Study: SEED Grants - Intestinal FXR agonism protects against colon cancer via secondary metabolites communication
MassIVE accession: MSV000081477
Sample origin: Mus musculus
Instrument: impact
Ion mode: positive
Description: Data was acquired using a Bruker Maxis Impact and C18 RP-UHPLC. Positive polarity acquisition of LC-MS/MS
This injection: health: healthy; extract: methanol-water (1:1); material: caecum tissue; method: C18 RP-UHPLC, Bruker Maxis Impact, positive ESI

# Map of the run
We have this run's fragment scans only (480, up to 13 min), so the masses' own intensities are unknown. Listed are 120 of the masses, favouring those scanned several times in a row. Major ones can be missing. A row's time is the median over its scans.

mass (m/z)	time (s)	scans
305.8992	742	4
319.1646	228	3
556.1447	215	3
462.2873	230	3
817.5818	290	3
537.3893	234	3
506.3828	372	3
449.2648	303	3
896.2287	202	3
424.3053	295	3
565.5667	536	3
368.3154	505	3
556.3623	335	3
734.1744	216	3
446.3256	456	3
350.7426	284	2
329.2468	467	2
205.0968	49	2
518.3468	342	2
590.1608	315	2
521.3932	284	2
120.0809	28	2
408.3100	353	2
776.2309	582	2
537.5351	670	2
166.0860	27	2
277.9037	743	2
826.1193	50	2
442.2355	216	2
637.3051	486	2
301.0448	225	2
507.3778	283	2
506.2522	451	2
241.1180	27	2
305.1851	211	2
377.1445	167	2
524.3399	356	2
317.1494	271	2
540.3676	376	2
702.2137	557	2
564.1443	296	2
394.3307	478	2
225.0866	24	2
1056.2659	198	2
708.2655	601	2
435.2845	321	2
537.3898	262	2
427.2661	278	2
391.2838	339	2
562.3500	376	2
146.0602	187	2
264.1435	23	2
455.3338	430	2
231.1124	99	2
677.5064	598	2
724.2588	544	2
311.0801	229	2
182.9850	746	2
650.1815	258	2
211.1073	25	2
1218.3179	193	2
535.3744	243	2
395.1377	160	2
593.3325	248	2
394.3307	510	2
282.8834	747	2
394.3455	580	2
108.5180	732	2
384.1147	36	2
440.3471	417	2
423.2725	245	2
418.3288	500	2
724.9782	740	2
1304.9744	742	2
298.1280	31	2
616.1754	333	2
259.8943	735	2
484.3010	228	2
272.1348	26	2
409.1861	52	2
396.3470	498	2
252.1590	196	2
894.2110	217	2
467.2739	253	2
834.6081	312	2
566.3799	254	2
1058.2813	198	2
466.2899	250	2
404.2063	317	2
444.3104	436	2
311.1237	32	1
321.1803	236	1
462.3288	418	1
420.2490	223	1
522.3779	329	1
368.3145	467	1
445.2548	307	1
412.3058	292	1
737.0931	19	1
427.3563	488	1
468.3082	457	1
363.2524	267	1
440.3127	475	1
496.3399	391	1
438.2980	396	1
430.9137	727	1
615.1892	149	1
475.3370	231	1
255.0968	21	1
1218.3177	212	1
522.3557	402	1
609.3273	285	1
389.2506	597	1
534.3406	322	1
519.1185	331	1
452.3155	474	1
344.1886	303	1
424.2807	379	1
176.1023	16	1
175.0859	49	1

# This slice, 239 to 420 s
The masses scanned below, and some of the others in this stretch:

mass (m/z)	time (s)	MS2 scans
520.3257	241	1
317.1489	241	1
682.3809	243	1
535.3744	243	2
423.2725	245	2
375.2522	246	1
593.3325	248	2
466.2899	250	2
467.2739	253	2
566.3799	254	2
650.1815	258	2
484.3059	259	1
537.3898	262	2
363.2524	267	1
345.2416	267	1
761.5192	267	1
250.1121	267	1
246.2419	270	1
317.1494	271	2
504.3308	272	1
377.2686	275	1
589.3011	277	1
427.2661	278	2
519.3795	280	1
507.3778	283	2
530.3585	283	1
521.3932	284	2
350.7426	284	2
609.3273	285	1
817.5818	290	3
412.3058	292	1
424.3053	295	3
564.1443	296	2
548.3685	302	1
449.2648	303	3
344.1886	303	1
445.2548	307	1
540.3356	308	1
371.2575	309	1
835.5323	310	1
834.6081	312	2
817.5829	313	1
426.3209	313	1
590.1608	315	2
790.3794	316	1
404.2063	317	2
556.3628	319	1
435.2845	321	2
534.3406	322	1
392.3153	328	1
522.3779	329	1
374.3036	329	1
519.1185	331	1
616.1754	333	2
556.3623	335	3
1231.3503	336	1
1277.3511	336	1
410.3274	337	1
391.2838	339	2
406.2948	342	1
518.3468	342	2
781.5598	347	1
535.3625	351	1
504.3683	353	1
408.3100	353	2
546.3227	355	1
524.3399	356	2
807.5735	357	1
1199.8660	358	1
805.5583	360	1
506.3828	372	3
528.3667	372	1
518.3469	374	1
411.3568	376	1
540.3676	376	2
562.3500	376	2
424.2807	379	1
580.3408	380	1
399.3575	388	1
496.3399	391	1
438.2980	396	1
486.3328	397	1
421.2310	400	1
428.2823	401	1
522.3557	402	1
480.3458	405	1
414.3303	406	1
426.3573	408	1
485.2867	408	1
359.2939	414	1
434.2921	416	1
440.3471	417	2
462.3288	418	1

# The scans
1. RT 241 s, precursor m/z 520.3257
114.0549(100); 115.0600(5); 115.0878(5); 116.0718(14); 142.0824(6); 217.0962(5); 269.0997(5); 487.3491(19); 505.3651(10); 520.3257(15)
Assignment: Tentative composition C29H46NO7+. (p = 0.52).
Annotated peaks: m/z 114.0549 C5H8NO2+; m/z 520.3257 C29H46NO7+ precursor

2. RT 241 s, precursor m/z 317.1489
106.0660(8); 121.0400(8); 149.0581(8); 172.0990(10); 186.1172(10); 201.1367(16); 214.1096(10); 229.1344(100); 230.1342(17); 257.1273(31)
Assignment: C17H21N2O4+; most likely C17H20N2O4 as [M+H]+. No structure assigned.

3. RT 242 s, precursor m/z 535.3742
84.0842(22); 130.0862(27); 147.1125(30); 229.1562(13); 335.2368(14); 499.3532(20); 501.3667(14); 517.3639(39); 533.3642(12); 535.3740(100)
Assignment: Composition C30H51N2O6+; not identified further.

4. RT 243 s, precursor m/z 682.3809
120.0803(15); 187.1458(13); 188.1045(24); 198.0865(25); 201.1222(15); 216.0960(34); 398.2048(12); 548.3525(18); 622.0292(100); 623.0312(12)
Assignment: Low-mass fragments fit 120.0803 C8H10N+. No formula scored well. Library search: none.

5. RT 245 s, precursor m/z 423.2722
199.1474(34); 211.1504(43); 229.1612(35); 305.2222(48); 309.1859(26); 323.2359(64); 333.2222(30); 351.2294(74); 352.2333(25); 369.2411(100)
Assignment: Tentative composition C24H39O6+. A better scan would help confirm this.

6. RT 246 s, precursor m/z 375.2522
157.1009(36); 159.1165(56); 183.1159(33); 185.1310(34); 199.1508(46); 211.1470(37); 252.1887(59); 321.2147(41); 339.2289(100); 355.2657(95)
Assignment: Composition C23H35O4+; not identified further.

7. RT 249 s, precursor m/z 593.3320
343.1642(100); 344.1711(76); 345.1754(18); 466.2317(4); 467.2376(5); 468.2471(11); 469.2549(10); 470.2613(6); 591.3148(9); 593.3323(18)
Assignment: C33H45N4O6+; most likely C33H44N4O6 as [M+H]+. No structure assigned. (p = 0.73). Class: Tetrapyrroles and derivatives.
Candidates for C33H44N4O6 [M+H]+, with the chance of each: CCC1=C(C)C(Cc2[nH]c(C=C3N=C(CC4NC(=O)C(C)C4CC)C(C)=C3CCC(=O)O)c(CCC(=O)O)c2C)NC1=O (in silico) 0.16; something else 0.84
Annotated peaks: m/z 343.1642 C19H23N2O4+; m/z 344.1711 C19H24N2O4+•; m/z 468.2471 C26H34N3O5+; m/z 593.3323 C33H45N4O6+ precursor

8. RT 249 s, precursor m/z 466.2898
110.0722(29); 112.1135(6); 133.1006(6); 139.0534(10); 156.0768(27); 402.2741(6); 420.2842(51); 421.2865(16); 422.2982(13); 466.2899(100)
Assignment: Tentative composition C24H40N3O6+. (p = 0.69).
Annotated peaks: m/z 133.1006 C10H13+; m/z 139.0534 C11H7+; m/z 156.0768 C6H10N3O2+; m/z 402.2741 C23H36N3O3+ loss of CH2O2 + H2O; m/z 420.2842 C23H38N3O4+ loss of CH2O2; m/z 466.2899 C24H40N3O6+ precursor

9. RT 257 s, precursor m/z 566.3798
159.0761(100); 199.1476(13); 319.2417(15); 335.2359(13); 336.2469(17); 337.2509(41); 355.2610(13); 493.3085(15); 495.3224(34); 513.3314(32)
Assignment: C30H52N3O7+; most likely C30H51N3O7 as [M+H]+. No structure assigned. (p = 0.76). Class: Steroids and steroid derivatives.
Annotated peaks: m/z 159.0761 C6H11N2O3+; m/z 199.1476 C15H19+; m/z 495.3224 C30H43N2O4+; m/z 513.3314 C30H45N2O5+ loss of 2 H2O + NH3

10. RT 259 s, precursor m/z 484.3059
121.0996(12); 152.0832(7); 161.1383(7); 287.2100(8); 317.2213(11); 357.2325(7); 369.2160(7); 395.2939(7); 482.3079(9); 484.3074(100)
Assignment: Tentative composition C29H42NO5+. A better scan would help confirm this.

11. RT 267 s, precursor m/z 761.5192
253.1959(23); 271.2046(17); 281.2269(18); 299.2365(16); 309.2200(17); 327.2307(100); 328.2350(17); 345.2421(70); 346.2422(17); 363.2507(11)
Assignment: Tentative composition C44H73O10+. (p = 0.78).
Annotated peaks: m/z 253.1959 C19H25+; m/z 271.2046 C19H27O+; m/z 281.2269 C21H29+; m/z 299.2365 C21H31O+; m/z 309.2200 C22H29O+; m/z 327.2307 C22H31O2+; m/z 345.2421 C22H33O3+

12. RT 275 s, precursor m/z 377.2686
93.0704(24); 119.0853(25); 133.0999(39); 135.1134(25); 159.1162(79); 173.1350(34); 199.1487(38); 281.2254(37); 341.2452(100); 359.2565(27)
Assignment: Composition C23H37O4+; not identified further.

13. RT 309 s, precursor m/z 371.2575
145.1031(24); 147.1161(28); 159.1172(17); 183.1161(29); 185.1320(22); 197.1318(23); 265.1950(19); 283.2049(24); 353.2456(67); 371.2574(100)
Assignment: Composition C24H35O3+; not identified further. (p = 1.00). Class: Steroids and steroid derivatives.
Annotated peaks: m/z 147.1161 C11H15+; m/z 159.1172 C12H15+; m/z 183.1161 C14H15+; m/z 185.1320 C14H17+; m/z 197.1318 C15H17+; m/z 265.1950 C20H25+; m/z 283.2049 C20H27O+ loss of C4H8O2; m/z 353.2456 C24H33O2+ loss of H2O; m/z 371.2574 C24H35O3+ precursor

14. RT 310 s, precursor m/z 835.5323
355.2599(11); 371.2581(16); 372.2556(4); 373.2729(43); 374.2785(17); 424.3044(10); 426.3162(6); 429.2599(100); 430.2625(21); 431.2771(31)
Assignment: Tentative composition C48H76NaO10+. (p = 0.85). Class: Steroids and steroid derivatives.
Annotated peaks: m/z 355.2599 C22H36NaO2+; m/z 371.2581 C24H35O3+; m/z 373.2729 C24H37O3+; m/z 429.2599 C24H38NaO5+

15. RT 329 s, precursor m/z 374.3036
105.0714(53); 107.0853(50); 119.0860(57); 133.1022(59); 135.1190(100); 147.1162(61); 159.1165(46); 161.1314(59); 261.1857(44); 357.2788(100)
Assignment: Composition C24H40NO2+; not identified further. (p = 1.00). Class: Steroids and steroid derivatives.
Annotated peaks: m/z 107.0853 C8H11+; m/z 119.0860 C9H11+; m/z 147.1162 C11H15+; m/z 159.1165 C12H15+; m/z 161.1314 C12H17+; m/z 261.1857 C17H25O2+; m/z 357.2788 C24H37O2+ loss of NH3

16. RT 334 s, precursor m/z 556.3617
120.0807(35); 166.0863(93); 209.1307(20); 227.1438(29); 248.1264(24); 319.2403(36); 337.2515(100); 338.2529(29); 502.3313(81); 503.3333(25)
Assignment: [M+H]+ of Phe-CA (C33H49NO6); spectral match. CC(CCC(=O)NC(Cc1ccccc1)C(=O)O)C1CCC2C3C(O)CC4CC(O)CCC4(C)C3CC(O)C12C.
Annotated peaks: m/z 120.0807 C8H10N+ phenylalanine immonium; m/z 166.0863 C9H12NO2+; m/z 227.1438 C16H19O+; m/z 319.2403 C24H31+; m/z 337.2515 C24H33O+; m/z 502.3313 C33H44NO3+ loss of 3 H2O

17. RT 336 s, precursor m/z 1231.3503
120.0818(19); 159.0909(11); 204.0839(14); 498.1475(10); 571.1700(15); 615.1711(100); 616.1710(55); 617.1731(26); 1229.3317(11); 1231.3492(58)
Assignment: Low-mass fragments fit 159.0909 C10H11N2+. No formula scored well. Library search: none.

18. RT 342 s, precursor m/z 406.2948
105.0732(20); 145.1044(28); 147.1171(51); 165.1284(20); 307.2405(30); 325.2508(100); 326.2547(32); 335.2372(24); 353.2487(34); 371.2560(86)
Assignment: C24H40NO4+; most likely C24H36O4 as [M+NH4]+. No structure assigned. (p = 0.97). Class: Steroids and steroid derivatives.
Candidates for C24H36O4 [M+NH4]+, with the chance of each: 3,12-Diketocholanic acid, CC(CCC(=O)O)C1CCC2C3CCC4CC(=O)CCC4(C)C3CC(=O)C12C 0.47; 3alpha-Hydroxy-12-oxo-5beta-chol-6-en-24-oic Acid, CC(CCC(=O)O)C1CCC2C3C=CC4CC(O)CCC4(C)C3CC(=O)C12C 0.08; 9(11),(5beta)-Cholenic acid-3alpha-ol-12-one, CC(CCC(=O)O)C1CCC2C3CCC4CC(O)CCC4(C)C3=CC(=O)C12C 0.06; CC(CCC(=O)O)C1CCC2C3CCC4CCCC(=O)C4(C)C3CC(=O)C12C 0.03; something else 0.36
Annotated peaks: m/z 147.1171 C11H15+; m/z 307.2405 C23H31+; m/z 325.2508 C23H33O+; m/z 335.2372 C24H31O+; m/z 353.2487 C24H33O2+ loss of 2 H2O + NH3; m/z 371.2560 C24H35O3+ loss of H2O + NH3

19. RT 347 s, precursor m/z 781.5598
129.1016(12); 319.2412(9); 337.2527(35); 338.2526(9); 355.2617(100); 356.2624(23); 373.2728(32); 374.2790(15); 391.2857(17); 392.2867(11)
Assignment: No formula scored well. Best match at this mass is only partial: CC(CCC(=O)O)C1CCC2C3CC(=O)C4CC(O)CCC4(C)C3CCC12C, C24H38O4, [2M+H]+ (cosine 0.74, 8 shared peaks).

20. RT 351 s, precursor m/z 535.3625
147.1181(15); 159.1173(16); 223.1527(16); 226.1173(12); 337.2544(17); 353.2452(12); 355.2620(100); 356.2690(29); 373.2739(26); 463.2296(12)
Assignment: Composition C31H51O7+; not identified further. (p = 0.93).
Annotated peaks: m/z 159.1173 C12H15+; m/z 223.1527 C10H23O5+; m/z 355.2620 C24H35O2+; m/z 356.2690 C24H36O2+•; m/z 373.2739 C24H37O3+

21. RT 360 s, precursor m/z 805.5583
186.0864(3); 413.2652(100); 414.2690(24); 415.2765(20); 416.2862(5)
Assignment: Tentative composition C48H78NaO8+. Another ion of the same compound would help confirm this. (p = 0.73).
Annotated peaks: m/z 413.2652 C24H38NaO4+

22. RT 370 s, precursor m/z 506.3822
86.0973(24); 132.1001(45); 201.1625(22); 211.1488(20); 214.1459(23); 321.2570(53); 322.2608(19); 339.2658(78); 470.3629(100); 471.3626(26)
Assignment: Neutral formula C30H51NO5 ([M+H]+); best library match Ile-DCA, SMILES CCC(C)C(NC(=O)CCC(C)C1CCC2C3CCC4CC(O)CCC4(C)C3CC(O)C12C)C(=O)O. Could also be Leucine conjugated chenodeoxycholic acid (CC(C)CC(NC(=O)CCC(C)C1CCC2C3C(O)CC4CC(O)CCC4(C)C3CCC12C)C(=O)O).
Annotated peaks: m/z 86.0973 C5H12N+; m/z 211.1488 C16H19+; m/z 470.3629 C30H48NO3+ loss of 2 H2O

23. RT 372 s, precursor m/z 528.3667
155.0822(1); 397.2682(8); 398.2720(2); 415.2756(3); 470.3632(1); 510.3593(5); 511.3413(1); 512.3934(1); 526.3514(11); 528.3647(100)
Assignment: Appears at about the same time as scan 22, and the two masses fit one molecule, C30H51NO5, as [M+H]+ there and [M+Na]+ here. The ion is then C30H51NNaO5+.

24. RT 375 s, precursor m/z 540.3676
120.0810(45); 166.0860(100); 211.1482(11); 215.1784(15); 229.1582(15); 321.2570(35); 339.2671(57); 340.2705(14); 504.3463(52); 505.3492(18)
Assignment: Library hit: Phe-DCA; C33H49NO5; [M+H]+; CC(CCC(=O)NC(Cc1ccccc1)C(=O)O)C1CCC2C3CCC4CC(O)CCC4(C)C3CC(O)C12C. The isomer Phenylalanine conjugated chenodeoxycholic acid (CC(CCC(=O)NC(Cc1ccccc1)C(=O)O)C1CCC2C3C(O)CC4CC(O)CCC4(C)C3CCC12C) fits about as well.
Annotated peaks: m/z 120.0810 C8H10N+; m/z 166.0860 C9H12NO2+; m/z 211.1482 C16H19+; m/z 215.1784 C16H23+; m/z 229.1582 C16H21O+; m/z 321.2570 C24H33+; m/z 339.2671 C24H35O+; m/z 504.3463 C33H46NO3+ loss of 2 H2O

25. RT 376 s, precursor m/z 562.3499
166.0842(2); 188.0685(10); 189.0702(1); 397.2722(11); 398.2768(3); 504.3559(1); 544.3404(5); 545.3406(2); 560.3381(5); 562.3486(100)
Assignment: Comes out with scan 24, and the two masses fit one molecule, C33H49NO5, as [M+H]+ there and [M+Na]+ here. Phe-DCA, CC(CCC(=O)NC(Cc1ccccc1)C(=O)O)C1CCC2C3CCC4CC(O)CCC4(C)C3CC(O)C12C or a close isomer (C33H49NO5, [M+Na]+). (p = 0.91). Class: Steroids and steroid derivatives.
Candidates for C33H49NO5 [M+Na]+, with the chance of each: Phe-DCA, CC(CCC(=O)NC(Cc1ccccc1)C(=O)O)C1CCC2C3CCC4CC(O)CCC4(C)C3CC(O)C12C 0.17; Phenylalanine conjugated chenodeoxycholic acid, CC(CCC(=O)NC(Cc1ccccc1)C(=O)O)C1CCC2C3C(O)CC4CC(O)CCC4(C)C3CCC12C 0.04; CC(CCC(=O)NC(Cc1ccccc1)C(=O)O)C1CCC2C3C(O)CC4CCCCC4(C)C3CC(O)C12C (in silico) 0.04; something else 0.75
Annotated peaks: m/z 166.0842 C7H13NNaO2+; m/z 188.0685 C9H11NNaO2+; m/z 504.3559 C32H49NaO3+•; m/z 544.3404 C33H47NNaO4+ loss of H2O; m/z 562.3486 C33H49NNaO5+ precursor

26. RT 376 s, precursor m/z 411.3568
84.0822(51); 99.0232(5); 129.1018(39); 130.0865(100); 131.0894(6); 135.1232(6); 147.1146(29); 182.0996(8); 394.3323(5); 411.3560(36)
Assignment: C24H47N2O3+; most likely C24H46N2O3 as [M+H]+. No structure assigned. (p = 0.72). Class: Carboxylic acids and derivatives. A better scan would help confirm this.
Annotated peaks: m/z 129.1018 C6H13N2O+; m/z 130.0865 C6H12NO2+; m/z 394.3323 C24H44NO3+ loss of NH3; m/z 411.3560 C24H47N2O3+ precursor

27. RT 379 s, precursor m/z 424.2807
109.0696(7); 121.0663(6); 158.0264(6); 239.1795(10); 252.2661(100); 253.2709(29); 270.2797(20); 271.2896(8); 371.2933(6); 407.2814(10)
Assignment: Tentative composition C20H43NO6P+.

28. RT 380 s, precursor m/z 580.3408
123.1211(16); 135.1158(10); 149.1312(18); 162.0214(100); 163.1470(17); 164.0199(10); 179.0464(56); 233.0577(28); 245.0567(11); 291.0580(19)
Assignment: Tentative composition C30H50N3O6S+. (p = 0.56). Class: Carboxylic acids and derivatives.
Annotated peaks: m/z 135.1158 C10H15+; m/z 162.0214 C5H8NO3S+; m/z 163.1470 C12H19+; m/z 291.0580 C17H11N2OS+

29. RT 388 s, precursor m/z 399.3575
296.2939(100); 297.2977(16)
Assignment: Likely pendecamaine, CCCCCCCCCCCCCCCC(=O)NCCC[N+](C)(C)CC(=O)[O-] or a close isomer (C23H46N2O3, [M+H]+). (p = 0.80). Class: Carboxylic acids and derivatives.
Annotated peaks: m/z 296.2939 C19H38NO+

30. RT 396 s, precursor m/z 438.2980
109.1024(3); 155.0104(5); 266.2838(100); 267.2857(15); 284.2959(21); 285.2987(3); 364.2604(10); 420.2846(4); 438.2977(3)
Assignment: Probably LPE O-16:1, C21H44NO6P, as [M+H]+. A better scan would help confirm this. (p = 0.71).
Annotated peaks: m/z 155.0104 C3H8O5P+; m/z 266.2838 C18H36N+; m/z 364.2604 C18H39NO4P+ loss of C3H6O2; m/z 438.2977 C21H45NO6P+ precursor

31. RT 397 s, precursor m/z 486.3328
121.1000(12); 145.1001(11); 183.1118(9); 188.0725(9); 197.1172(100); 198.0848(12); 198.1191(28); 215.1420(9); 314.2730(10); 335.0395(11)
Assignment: Tentative composition C28H44N3O4+. A better scan would help confirm this. (p = 0.75).
Annotated peaks: m/z 145.1001 C11H13+; m/z 183.1118 C9H15N2O2+; m/z 197.1172 C11H17O3+; m/z 215.1420 C15H19O+

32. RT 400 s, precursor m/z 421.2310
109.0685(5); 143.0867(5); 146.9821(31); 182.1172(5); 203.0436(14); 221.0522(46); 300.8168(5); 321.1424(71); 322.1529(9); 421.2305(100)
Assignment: Tentatively Tri(butoxyethyl)phosphate, CCCCOCCOP(=O)(OCCOCCCC)OCCOCCCC (C18H39O7P, [M+Na]+). (p = 0.58). Class: Organic phosphoric acids and derivatives.
Candidates for C18H39O7P [M+Na]+, with the chance of each: Tri(butoxyethyl)phosphate, CCCCOCCOP(=O)(OCCOCCCC)OCCOCCCC 0.64; something else 0.36
Annotated peaks: m/z 146.9821 C2H5NaO4P+; m/z 203.0436 C6H13NaO4P+; m/z 321.1424 C12H27NaO6P+; m/z 421.2305 C18H39NaO7P+ precursor

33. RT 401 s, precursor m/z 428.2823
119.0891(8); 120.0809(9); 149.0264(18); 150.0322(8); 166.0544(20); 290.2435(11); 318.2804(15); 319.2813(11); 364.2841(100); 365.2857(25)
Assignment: C23H42NO4S+; most likely C23H41NO4S as [M+H]+. No structure assigned. (p = 0.91). Class: Carboxylic acids and derivatives.
Annotated peaks: m/z 119.0891 C6H15S+; m/z 120.0809 C8H10N+; m/z 149.0264 C5H9O3S+; m/z 364.2841 C22H38NO3+ loss of CH4OS

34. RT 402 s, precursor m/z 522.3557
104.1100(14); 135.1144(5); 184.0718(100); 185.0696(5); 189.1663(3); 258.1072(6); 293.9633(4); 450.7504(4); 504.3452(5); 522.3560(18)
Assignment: Composition C26H53NO7P+; not identified further. (p = 0.99). Class: Glycerophospholipids.
Annotated peaks: m/z 504.3452 C26H51NO6P+ loss of H2O; m/z 522.3560 C26H53NO7P+ precursor

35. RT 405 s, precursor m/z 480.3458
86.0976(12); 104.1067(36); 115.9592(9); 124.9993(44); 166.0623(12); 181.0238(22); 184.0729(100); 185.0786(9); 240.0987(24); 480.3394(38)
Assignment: A weak lead: LPC O-16:1, C24H50NO6P, [M+H]+. (p = 0.56).
Annotated peaks: m/z 104.1067 C5H14NO+; m/z 124.9993 C2H6O4P+; m/z 166.0623 C5H13NO3P+; m/z 184.0729 C5H15NO4P+; m/z 240.0987 C8H19NO5P+; m/z 480.3394 C24H51NO6P+ precursor

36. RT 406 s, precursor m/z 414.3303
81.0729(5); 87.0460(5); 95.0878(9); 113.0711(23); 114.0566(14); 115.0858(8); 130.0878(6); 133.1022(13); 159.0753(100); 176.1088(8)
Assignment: C22H44N3O4+; most likely C22H43N3O4 as [M+H]+. No structure assigned. (p = 0.76). Class: Carboxylic acids and derivatives.
Annotated peaks: m/z 113.0711 C5H9N2O+; m/z 115.0858 C5H11N2O+; m/z 159.0753 C6H11N2O3+

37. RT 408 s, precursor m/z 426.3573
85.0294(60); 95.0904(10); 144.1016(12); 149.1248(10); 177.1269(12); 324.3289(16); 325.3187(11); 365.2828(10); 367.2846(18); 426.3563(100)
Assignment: [M+H]+ of CAR 18:1, C25H47NO4 (rule-based lipid annotation).
Annotated peaks: m/z 144.1016 C7H14NO2+; m/z 177.1269 C12H17O+; m/z 367.2846 C22H39O4+ loss of C3H9N; m/z 426.3563 C25H48NO4+ precursor

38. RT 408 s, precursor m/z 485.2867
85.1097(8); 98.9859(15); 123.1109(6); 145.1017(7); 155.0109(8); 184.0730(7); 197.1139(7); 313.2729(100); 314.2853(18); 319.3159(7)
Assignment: Probably LPG 16:0, C22H45O9P, as [M+H]+. (p = 0.73).
Annotated peaks: m/z 145.1017 C11H13+; m/z 155.0109 C3H8O5P+; m/z 313.2729 C19H37O3+

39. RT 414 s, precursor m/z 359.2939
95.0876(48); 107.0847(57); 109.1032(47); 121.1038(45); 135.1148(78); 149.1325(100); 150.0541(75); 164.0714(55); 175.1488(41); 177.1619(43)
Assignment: Composition C24H39O2+; not identified further. Much of the strong signal is not assigned to this ion.

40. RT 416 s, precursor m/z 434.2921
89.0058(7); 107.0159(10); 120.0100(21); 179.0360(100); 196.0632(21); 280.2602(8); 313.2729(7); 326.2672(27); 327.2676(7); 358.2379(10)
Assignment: Composition C22H44NO5S+; not identified further.

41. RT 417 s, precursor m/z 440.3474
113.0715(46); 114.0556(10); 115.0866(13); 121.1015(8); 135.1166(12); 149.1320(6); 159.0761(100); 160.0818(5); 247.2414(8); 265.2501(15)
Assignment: Lipid FA 18:1 amide of citrulline (C24H45N3O4, [M+H]+), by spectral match. Compound class: N-acyl amide.
Annotated peaks: m/z 113.0715 C5H9N2O+; m/z 114.0556 C5H8NO2+; m/z 115.0866 C5H11N2O+; m/z 121.1015 C9H13+; m/z 135.1166 C10H15+; m/z 149.1320 C11H17+; m/z 159.0761 C6H11N2O3+; m/z 247.2414 C18H31+

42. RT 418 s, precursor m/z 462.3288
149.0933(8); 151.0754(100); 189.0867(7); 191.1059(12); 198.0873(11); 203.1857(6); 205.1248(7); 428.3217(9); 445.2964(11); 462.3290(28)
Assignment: Elutes with scan 41, and the two masses fit one molecule, C24H45N3O4, as [M+H]+ there and [M+Na]+ here. The ion is then C24H45N3NaO4+.
Annotated peaks: m/z 149.0933 C8H14NaO+; m/z 151.0754 C9H11O2+; m/z 189.0867 C7H13N2O4+; m/z 191.1059 C12H15O2+; m/z 198.0873 C8H12N3O3+; m/z 462.3290 C24H45N3NaO4+ precursor

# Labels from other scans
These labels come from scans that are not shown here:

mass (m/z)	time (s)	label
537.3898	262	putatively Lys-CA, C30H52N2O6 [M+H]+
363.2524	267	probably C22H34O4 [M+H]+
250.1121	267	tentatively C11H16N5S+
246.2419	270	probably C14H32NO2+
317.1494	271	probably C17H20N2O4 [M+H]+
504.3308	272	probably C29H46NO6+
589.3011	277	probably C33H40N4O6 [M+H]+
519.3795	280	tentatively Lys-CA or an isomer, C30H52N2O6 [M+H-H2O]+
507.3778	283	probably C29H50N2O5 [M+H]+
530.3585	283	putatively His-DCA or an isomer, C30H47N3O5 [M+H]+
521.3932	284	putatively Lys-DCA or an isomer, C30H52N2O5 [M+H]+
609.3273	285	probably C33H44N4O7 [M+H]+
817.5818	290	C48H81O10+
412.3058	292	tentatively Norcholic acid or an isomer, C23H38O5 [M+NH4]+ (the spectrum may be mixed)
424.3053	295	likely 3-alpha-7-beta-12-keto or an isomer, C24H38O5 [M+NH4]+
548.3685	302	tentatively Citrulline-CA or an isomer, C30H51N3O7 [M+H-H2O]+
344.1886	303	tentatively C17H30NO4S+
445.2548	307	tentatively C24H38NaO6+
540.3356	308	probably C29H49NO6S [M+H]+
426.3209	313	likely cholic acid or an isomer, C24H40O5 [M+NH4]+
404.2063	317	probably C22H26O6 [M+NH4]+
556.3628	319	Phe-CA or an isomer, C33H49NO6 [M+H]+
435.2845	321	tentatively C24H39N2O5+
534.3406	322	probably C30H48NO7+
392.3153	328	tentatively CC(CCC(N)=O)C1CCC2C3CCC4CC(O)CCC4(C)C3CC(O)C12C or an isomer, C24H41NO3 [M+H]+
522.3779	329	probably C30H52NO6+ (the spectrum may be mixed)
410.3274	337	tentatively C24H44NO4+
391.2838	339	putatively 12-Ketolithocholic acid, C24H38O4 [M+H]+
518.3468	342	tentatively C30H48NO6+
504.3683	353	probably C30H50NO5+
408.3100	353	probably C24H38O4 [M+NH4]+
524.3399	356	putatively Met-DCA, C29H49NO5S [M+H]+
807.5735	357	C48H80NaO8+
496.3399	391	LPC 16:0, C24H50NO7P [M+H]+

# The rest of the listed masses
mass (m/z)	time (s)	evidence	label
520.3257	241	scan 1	tentatively C29H46NO7+
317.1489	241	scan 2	probably C17H20N2O4 [M+H]+
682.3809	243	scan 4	unassigned
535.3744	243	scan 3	probably C30H51N2O6+
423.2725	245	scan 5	tentatively C24H39O6+
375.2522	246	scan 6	probably C23H35O4+
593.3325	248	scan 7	probably C33H44N4O6 [M+H]+
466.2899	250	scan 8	tentatively C24H40N3O6+
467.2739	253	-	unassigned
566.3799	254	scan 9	probably C30H51N3O7 [M+H]+
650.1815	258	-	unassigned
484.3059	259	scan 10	tentatively C29H42NO5+
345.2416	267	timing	probably [M+H-H2O]+ of the molecule that gives 363.2524 (C22H34O4)
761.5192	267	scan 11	tentatively C44H73O10+
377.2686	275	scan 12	probably C23H37O4+
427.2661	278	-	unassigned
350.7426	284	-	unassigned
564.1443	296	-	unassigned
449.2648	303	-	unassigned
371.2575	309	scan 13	C24H35O3+
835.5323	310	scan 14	tentatively C48H76NaO10+
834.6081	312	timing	probably [2M+NH4]+ of the molecule that gives 426.3209 (likely cholic acid or an isomer)
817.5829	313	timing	probably [2M+H]+ of the molecule that gives 426.3209 (likely cholic acid or an isomer)
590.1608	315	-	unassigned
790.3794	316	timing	probably [2M+NH4]+ of the molecule that gives 404.2063 (C22H26O6)
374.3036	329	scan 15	C24H40NO2+
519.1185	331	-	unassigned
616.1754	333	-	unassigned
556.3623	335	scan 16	putatively Phe-CA, C33H49NO6 [M+H]+
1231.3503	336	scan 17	unassigned
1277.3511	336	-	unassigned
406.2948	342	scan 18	probably C24H36O4 [M+NH4]+
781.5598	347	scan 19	unassigned
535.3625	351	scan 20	C31H51O7+
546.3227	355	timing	probably [M+Na]+ of the molecule that gives 524.3399 (putatively Met-DCA)
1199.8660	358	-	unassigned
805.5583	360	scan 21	tentatively C48H78NaO8+
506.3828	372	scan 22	putatively Ile-DCA or an isomer, C30H51NO5 [M+H]+
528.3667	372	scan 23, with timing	probably [M+Na]+ of the molecule that gives 506.3828 (putatively Ile-DCA or an isomer)
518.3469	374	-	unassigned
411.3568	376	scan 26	probably C24H46N2O3 [M+H]+
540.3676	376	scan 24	putatively Phe-DCA or an isomer, C33H49NO5 [M+H]+
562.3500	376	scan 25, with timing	probably [M+Na]+ of the molecule that gives 540.3676 (putatively Phe-DCA or an isomer)
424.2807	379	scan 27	tentatively C20H43NO6P+
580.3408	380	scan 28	tentatively C30H50N3O6S+
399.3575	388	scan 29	likely pendecamaine or an isomer, C23H46N2O3 [M+H]+, usually a lab contaminant
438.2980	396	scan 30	likely LPE O-16:1, C21H44NO6P [M+H]+
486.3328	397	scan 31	tentatively C28H44N3O4+
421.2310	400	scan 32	tentatively Tri(butoxyethyl)phosphate, C18H39O7P [M+Na]+, usually a lab contaminant
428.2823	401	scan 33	probably C23H41NO4S [M+H]+
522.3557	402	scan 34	C26H53NO7P+
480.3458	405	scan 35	tentatively LPC O-16:1, C24H50NO6P [M+H]+
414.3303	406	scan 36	probably C22H43N3O4 [M+H]+
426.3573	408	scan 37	CAR 18:1, C25H47NO4 [M+H]+
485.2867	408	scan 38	likely LPG 16:0, C22H45O9P [M+H]+
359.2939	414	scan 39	probably C24H39O2+ (the spectrum may be mixed)
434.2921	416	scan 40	probably C22H44NO5S+
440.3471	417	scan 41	putatively FA 18:1 amide of citrulline, C24H45N3O4 [M+H]+
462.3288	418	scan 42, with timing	probably [M+Na]+ of the molecule that gives 440.3471 (putatively FA 18:1 amide of citrulline)

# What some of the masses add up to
- At 267 s, 2 masses probably come from one molecule, C22H34O4: 363.2524 [M+H]+ and 345.2416 [M+H-H2O]+.
- At 313 s, 3 masses probably come from one molecule, likely cholic acid or an isomer (C24H40O5): 426.3209 [M+NH4]+, 817.5829 [2M+H]+ and 834.6081 [2M+NH4]+.
- At 317 s, 2 masses probably come from one molecule, C22H26O6: 404.2063 [M+NH4]+ and 790.3794 [2M+NH4]+.
- At 356 s, 2 masses probably come from one molecule, putatively Met-DCA (C29H49NO5S): 524.3399 [M+H]+ and 546.3227 [M+Na]+.
- At 372 s, 2 masses probably come from one molecule, putatively Ile-DCA or an isomer (C30H51NO5): 506.3828 [M+H]+ and 528.3667 [M+Na]+.
- At 376 s, 2 masses probably come from one molecule, putatively Phe-DCA or an isomer (C33H49NO5): 540.3676 [M+H]+ and 562.3500 [M+Na]+.
- At 417 s, 2 masses probably come from one molecule, putatively FA 18:1 amide of citrulline (C24H45N3O4): 440.3471 [M+H]+ and 462.3288 [M+Na]+.